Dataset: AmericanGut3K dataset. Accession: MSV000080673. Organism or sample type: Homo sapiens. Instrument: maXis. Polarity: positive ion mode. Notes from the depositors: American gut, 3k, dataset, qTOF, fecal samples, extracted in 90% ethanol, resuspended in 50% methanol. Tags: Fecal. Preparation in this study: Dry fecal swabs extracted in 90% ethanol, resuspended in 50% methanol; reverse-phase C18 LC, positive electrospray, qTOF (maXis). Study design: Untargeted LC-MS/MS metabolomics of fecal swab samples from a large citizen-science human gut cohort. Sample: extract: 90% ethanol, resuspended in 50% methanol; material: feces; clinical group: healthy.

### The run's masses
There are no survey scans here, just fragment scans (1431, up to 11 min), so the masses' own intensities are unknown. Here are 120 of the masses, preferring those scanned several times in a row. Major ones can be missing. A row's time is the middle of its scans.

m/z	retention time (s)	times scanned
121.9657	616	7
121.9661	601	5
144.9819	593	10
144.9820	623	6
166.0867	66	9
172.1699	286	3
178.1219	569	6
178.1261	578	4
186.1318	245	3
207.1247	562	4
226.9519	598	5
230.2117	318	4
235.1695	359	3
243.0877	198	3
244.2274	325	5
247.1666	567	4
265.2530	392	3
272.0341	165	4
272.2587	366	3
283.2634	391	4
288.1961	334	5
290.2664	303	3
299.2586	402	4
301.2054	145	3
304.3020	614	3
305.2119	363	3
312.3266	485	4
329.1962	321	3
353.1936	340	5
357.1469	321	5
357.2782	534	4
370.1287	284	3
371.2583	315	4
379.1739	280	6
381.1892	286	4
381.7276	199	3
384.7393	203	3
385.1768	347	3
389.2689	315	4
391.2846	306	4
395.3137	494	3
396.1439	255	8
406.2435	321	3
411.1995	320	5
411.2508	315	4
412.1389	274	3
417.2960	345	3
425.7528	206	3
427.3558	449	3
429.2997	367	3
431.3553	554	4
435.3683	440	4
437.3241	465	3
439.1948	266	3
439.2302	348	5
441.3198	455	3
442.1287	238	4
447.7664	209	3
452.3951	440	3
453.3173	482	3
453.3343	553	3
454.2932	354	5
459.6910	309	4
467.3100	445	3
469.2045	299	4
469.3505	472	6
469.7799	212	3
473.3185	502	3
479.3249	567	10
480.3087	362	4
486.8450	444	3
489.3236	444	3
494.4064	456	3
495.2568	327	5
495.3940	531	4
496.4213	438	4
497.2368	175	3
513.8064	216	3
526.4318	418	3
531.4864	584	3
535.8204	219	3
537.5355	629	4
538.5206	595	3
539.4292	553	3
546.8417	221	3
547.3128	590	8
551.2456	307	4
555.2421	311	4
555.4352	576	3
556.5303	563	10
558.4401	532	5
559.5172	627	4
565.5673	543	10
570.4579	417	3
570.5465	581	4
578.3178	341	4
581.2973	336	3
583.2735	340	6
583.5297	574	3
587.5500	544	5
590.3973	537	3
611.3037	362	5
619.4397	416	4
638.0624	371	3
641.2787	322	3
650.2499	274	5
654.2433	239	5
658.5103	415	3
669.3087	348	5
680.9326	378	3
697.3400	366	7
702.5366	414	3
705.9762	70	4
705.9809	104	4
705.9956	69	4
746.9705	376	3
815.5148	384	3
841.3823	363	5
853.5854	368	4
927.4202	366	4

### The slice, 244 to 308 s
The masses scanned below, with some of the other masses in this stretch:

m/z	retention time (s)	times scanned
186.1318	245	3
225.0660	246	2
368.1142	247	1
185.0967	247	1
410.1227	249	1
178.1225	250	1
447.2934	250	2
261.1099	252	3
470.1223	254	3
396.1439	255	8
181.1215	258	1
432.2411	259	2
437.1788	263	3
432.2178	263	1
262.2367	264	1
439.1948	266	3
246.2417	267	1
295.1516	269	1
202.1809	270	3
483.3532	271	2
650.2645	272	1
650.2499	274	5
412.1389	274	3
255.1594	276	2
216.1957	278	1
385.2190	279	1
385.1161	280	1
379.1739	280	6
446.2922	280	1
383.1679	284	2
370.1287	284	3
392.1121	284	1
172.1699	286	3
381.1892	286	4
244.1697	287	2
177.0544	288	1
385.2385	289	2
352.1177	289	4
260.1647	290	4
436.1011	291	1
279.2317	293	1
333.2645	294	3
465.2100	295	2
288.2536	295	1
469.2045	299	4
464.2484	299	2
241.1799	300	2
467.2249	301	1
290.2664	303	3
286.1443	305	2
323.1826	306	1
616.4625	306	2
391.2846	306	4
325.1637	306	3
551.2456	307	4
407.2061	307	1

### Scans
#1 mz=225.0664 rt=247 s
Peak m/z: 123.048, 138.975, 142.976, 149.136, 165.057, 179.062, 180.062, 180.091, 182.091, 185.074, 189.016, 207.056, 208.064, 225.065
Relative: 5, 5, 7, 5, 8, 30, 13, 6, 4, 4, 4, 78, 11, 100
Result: The ion is C13H9N2O2+. A better scan would help confirm this.

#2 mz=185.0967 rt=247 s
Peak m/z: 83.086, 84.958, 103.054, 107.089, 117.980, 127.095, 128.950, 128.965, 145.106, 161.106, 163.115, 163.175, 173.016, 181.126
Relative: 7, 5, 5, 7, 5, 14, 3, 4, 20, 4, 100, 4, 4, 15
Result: Tentative composition C8H18NaOS+. This ion alone may not settle the call. Some main peaks are unassigned, so the spectrum may be mixed.

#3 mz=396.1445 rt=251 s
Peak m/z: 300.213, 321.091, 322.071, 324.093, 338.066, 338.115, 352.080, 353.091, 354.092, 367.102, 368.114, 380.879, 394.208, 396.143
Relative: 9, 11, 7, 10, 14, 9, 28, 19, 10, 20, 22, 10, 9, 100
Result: Mass differences fit C2H4 to 368.114. Ranked ion formulas (unconfirmed): C22H22NO6+, score 0.36. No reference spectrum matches.

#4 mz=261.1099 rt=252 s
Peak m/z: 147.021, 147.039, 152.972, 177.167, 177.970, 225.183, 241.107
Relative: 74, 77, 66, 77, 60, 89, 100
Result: The ion is C13H18NaO4+. This ion alone may not settle the call.

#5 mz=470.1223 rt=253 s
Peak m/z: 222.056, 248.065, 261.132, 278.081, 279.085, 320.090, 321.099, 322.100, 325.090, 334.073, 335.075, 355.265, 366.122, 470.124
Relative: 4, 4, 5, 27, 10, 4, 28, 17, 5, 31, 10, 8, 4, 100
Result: Ranked ion formulas (unconfirmed): C19H24N3O9S+, score 0.10. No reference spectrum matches.

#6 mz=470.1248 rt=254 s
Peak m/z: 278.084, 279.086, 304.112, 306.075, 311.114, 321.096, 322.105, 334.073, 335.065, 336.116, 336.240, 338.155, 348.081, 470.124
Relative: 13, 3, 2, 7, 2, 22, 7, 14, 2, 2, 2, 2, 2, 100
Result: Formula: undetermined. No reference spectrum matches.

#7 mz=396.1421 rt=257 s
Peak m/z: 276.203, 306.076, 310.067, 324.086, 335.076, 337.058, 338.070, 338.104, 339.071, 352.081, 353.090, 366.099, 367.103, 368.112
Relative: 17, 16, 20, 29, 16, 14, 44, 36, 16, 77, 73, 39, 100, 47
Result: Mass differences fit C2H4 to 368.112. Ranked ion formulas (unconfirmed): C22H22NO6+, score 0.10. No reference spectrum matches.

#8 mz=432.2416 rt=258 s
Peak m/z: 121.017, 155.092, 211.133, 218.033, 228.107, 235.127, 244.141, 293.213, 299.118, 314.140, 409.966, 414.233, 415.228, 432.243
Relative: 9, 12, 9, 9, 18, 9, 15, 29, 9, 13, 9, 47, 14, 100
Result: Low-mass fragments fit 155.092 C6H11N4O+. Formula: undetermined. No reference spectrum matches.

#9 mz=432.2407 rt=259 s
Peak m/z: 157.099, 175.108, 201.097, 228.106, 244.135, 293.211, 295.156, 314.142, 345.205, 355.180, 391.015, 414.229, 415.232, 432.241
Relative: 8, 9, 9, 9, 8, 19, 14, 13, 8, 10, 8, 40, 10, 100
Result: Mass differences fit H2O to 414.229. Formula: undetermined. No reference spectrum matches.

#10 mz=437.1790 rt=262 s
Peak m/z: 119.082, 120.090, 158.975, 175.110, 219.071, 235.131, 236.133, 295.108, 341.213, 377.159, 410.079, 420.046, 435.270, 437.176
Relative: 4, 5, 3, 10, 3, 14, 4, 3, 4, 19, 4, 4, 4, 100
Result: Tentative composition C20H30NaO9+.

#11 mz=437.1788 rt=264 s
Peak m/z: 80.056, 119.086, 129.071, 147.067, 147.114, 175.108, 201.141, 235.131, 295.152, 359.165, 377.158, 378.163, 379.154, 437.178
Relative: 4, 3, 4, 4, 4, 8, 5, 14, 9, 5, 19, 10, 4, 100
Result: Tentative composition C20H30NaO9+.

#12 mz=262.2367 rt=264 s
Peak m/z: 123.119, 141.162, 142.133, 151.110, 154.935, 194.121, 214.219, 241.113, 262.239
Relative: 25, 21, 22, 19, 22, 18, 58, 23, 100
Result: Tentative composition C14H32NO3+. A better scan would help confirm this.

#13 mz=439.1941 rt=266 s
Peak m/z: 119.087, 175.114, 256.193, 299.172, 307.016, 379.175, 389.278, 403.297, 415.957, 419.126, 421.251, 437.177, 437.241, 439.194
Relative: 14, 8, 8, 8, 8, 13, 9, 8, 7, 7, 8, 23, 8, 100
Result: Tentative composition C20H32NaO9+. A better scan would help confirm this.

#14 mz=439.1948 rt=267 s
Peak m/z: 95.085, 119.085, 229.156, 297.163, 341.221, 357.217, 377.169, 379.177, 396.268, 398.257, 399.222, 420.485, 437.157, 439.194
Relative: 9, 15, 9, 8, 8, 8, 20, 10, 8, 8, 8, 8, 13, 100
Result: Tentative composition C20H32NaO9+. A better scan would help confirm this.

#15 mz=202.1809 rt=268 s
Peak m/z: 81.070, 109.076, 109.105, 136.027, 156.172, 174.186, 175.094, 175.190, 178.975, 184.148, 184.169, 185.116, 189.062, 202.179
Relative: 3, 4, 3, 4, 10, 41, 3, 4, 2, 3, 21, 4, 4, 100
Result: The ion is C11H24NO2+. A better scan would help confirm this.

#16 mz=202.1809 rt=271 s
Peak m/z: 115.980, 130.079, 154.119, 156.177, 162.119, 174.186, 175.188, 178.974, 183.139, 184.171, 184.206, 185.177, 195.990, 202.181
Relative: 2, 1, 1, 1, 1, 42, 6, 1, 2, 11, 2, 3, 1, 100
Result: The ion is C11H24NO2+. A better scan would help confirm this.

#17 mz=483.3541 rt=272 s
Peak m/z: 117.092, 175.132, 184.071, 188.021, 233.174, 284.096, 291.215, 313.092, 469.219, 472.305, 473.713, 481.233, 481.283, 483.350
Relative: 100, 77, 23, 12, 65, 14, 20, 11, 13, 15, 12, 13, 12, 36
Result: Tentative composition C24H51O9+.

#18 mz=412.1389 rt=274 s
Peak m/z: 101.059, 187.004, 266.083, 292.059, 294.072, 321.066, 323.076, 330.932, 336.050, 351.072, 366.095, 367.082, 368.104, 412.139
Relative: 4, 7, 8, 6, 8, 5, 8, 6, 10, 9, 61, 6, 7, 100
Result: Tentative composition C22H22NO7+. A better scan would help confirm this.
Possible structures for C22H21NO7 [M+H]+ (probability):
- CCOC(=O)CCc1c(C)c2ccc(OCc3ccc([N+](=O)[O-])cc3)cc2oc1=O, p=6%
- CCOC12C(=O)c3ccc(OC)c(OC)c3C(=O)N1CCc1cc3c(cc12)OCO3 (in silico), p=4%
- other, p=90%
Annotated peaks:
- 412.139 = precursor
- 367.082 = C20H15O7+ (C2H7N lost)
- 366.095 = C20H16NO6+ (C2H6O lost)
- 351.072 = C19H13NO6+•
- 294.072 = C14H14O7+•
- 292.059 = C17H10NO4+ (C5H12O3 lost)
- 101.059 = C5H9O2+

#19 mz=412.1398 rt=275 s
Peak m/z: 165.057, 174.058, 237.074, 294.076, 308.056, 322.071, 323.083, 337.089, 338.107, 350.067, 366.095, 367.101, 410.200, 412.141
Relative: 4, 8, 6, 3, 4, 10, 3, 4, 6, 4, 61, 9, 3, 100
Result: Tentative composition C22H22NO7+.
Possible structures for C22H21NO7 [M+H]+ (probability):
- CCOC(=O)CCc1c(C)c2ccc(OCc3ccc([N+](=O)[O-])cc3)cc2oc1=O, p=9%
- CCOC12C(=O)c3ccc(OC)c(OC)c3C(=O)N1CCc1cc3c(cc12)OCO3 (in silico), p=5%
- other, p=86%
Annotated peaks:
- 412.141 = precursor
- 366.095 = C20H16NO6+ (C2H6O lost)
- 350.067 = C19H12NO6+
- 322.071 = C18H12NO5+ (C4H10O2 lost)
- 308.056 = C17H10NO5+ (C5H12O2 lost)
- 294.076 = C17H12NO4+ (C5H10O3 lost)

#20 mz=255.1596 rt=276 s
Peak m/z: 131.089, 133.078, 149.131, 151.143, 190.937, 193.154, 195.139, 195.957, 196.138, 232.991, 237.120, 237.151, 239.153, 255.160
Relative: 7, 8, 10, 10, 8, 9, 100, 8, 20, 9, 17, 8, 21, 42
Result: Tentative composition C14H23O4+.

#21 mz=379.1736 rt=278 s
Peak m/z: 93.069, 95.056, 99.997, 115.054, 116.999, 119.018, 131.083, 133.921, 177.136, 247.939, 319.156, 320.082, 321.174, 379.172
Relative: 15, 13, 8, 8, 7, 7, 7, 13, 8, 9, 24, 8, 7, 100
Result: Tentative composition C20H27O7+. A better scan would help confirm this.

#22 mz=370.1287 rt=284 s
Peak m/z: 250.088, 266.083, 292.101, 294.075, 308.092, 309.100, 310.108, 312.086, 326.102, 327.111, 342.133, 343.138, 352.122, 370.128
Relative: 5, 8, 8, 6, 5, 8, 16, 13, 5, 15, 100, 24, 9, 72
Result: Ion C20H20NO6+, likely [M+H]+ of C20H19NO6; structure open.
Possible structures for C20H19NO6 [M+H]+ (probability):
- COc1ccc(C=C2c3cc4c(cc3CCN2C=O)OCO4)c(O)c1OC, p=8%
- COc1c(O)ccc(-c2ccc3cc(O)c(O)cc3c2N(C)C=O)c1OC (in silico), p=4%
- other, p=88%
Annotated peaks:
- 370.128 = precursor
- 342.133 = C19H20NO5+ (CO lost)
- 327.111 = C18H17NO5+•
- 326.102 = C18H16NO5+ (C2H4O lost)
- 312.086 = C17H14NO5+ (C3H6O lost)
- 310.108 = C18H16NO4+ (C2H4O2 lost)
- 308.092 = C18H14NO4+ (C2H6O2 lost)
- 294.075 = C17H12NO4+ (C3H8O2 lost)

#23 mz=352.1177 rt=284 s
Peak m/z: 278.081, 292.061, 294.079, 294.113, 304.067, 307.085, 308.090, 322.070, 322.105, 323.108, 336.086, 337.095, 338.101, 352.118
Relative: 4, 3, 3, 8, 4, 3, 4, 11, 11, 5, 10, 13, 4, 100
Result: Ion C20H18NO5+, likely [M+H]+ of C20H17NO5; structure open.
Annotated peaks:
- 352.118 = precursor
- 337.095 = C19H15NO5+•
- 336.086 = C19H14NO5+ (CH4 lost)
- 322.105 = C19H16NO4+ (CH2O lost)
- 322.070 = C18H12NO5+ (C2H6 lost)
- 308.090 = C18H14NO4+ (C2H4O lost)
- 307.085 = C18H13NO4+•
- 294.113 = C18H16NO3+ (C2H2O2 lost)
- 292.061 = C17H10NO4+ (C3H8O lost)
- 278.081 = C17H12NO3+ (C3H6O2 lost)

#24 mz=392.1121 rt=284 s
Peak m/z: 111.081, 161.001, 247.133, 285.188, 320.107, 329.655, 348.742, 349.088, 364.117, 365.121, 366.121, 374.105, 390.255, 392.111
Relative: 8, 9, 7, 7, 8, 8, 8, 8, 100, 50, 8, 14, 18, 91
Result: Appears at about the same time as scan 22, and the two masses fit one molecule, C20H19NO6, as [M+H]+ there and [M+Na]+ here. So this ion is probably C20H19NNaO6+.
Annotated peaks:
- 392.111 = precursor
- 364.117 = C19H19NNaO5+ (CO lost)

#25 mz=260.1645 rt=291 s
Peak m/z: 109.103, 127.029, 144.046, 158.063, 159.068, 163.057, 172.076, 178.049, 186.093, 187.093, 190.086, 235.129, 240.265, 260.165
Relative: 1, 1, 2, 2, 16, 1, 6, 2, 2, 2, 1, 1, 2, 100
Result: Ion C16H22NO2+, likely [M+H]+ of C16H21NO2; structure open. Likely class: Quinolines and derivatives.
Possible structures for C16H21NO2 [M+H]+ (probability):
- 2-(7-hydroxyheptyl)-1H-quinolin-4-one, O=c1cc(CCCCCCCO)[nH]c2ccccc12, p=38%
- other, p=62%
Annotated peaks:
- 260.165 = precursor
- 190.086 = C11H12NO2+ (C5H10 lost)
- 172.076 = C11H10NO+ (C5H12O lost)
- 159.068 = C10H9NO+•

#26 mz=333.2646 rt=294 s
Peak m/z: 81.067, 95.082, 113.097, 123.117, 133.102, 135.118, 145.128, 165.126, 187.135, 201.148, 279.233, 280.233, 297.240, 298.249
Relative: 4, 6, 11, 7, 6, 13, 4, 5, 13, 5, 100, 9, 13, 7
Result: Ion C18H37O5+, likely [M+H]+ of C18H36O5; structure open. Likely class: Fatty Acyls.
Possible structures for C18H36O5 [M+H]+ (probability):
- 10,11,12-trihydroxyoctadecanoic acid, CCCCCCC(O)C(O)C(O)CCCCCCCCC(=O)O, p=9%
- 9,11,12-trihydroxyoctadecanoic acid, CCCCCCC(O)C(O)CC(O)CCCCCCCC(=O)O, p=4%
- 9,10,12-trihydroxyoctadecanoic acid, CCCCCCC(O)CC(O)C(O)CCCCCCCC(=O)O, p=4%
- Isophloionolic acid, O=C(O)CCCCCCCC(O)C(O)CCCCCCCCO, p=3%
- other, p=80%
Annotated peaks:
- 297.240 = C18H33O3+ (2 H2O lost)
- 279.233 = C18H31O2+ (3 H2O lost)
- 201.148 = C11H21O3+ (C7H16O2 lost)
- 133.102 = C10H13+
- 123.117 = C9H15+

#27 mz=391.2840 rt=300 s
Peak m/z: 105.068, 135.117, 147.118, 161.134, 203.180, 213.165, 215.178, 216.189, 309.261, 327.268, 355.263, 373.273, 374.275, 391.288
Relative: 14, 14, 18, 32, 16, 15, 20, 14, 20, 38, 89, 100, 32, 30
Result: The ion is C24H39O4+. Likely class: Steroids and steroid derivatives.
Annotated peaks:
- 373.273 = C24H37O3+ (H2O lost)
- 355.263 = C24H35O2+ (2 H2O lost)
- 327.268 = C23H35O+ (CH2O2 + H2O lost)
- 215.178 = C16H23+ (C8H16O4 lost)
- 203.180 = C15H23+ (C9H16O4 lost)
- 135.117 = C10H15+

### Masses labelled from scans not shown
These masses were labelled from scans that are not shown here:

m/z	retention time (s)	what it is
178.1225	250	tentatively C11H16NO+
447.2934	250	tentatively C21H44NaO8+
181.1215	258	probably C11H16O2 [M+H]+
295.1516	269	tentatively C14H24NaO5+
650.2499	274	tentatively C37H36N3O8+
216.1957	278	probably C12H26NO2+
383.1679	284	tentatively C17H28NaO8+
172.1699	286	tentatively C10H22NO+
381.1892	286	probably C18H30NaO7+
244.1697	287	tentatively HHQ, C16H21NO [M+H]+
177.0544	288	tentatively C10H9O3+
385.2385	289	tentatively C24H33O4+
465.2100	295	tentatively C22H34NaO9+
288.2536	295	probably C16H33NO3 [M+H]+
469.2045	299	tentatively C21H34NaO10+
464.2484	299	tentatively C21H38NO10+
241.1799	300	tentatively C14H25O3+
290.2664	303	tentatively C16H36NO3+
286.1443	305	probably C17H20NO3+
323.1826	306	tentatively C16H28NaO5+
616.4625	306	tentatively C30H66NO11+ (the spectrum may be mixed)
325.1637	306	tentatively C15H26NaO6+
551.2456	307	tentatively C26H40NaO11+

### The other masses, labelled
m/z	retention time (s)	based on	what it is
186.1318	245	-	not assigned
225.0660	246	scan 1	probably C13H9N2O2+
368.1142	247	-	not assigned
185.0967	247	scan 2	tentatively C8H18NaOS+ (the spectrum may be mixed)
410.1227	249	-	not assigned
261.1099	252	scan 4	probably C13H18NaO4+
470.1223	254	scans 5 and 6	not assigned
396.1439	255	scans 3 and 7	not assigned
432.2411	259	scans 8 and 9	not assigned
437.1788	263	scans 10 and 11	tentatively C20H30NaO9+
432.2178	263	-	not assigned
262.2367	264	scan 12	tentatively C14H32NO3+
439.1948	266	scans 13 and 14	tentatively C20H32NaO9+
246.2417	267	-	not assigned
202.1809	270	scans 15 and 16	probably C11H24NO2+
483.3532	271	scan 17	tentatively C24H51O9+
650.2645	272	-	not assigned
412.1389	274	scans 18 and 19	tentatively C22H22NO7+
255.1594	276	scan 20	tentatively C14H23O4+
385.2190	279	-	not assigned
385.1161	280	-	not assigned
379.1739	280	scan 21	tentatively C20H27O7+
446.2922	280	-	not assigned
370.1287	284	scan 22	probably C20H19NO6 [M+H]+
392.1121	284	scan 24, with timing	probably [M+Na]+ of the molecule that gives 370.1287 (C20H19NO6)
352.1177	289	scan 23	probably C20H17NO5 [M+H]+
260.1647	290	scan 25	probably C16H21NO2 [M+H]+
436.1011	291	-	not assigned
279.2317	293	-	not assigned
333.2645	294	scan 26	probably C18H36O5 [M+H]+
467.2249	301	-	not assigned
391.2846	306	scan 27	C24H39O4+
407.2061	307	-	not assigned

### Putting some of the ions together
- At 284 s, 2 masses probably come from one molecule, C20H19NO6: 370.1287 [M+H]+ and 392.1121 [M+Na]+.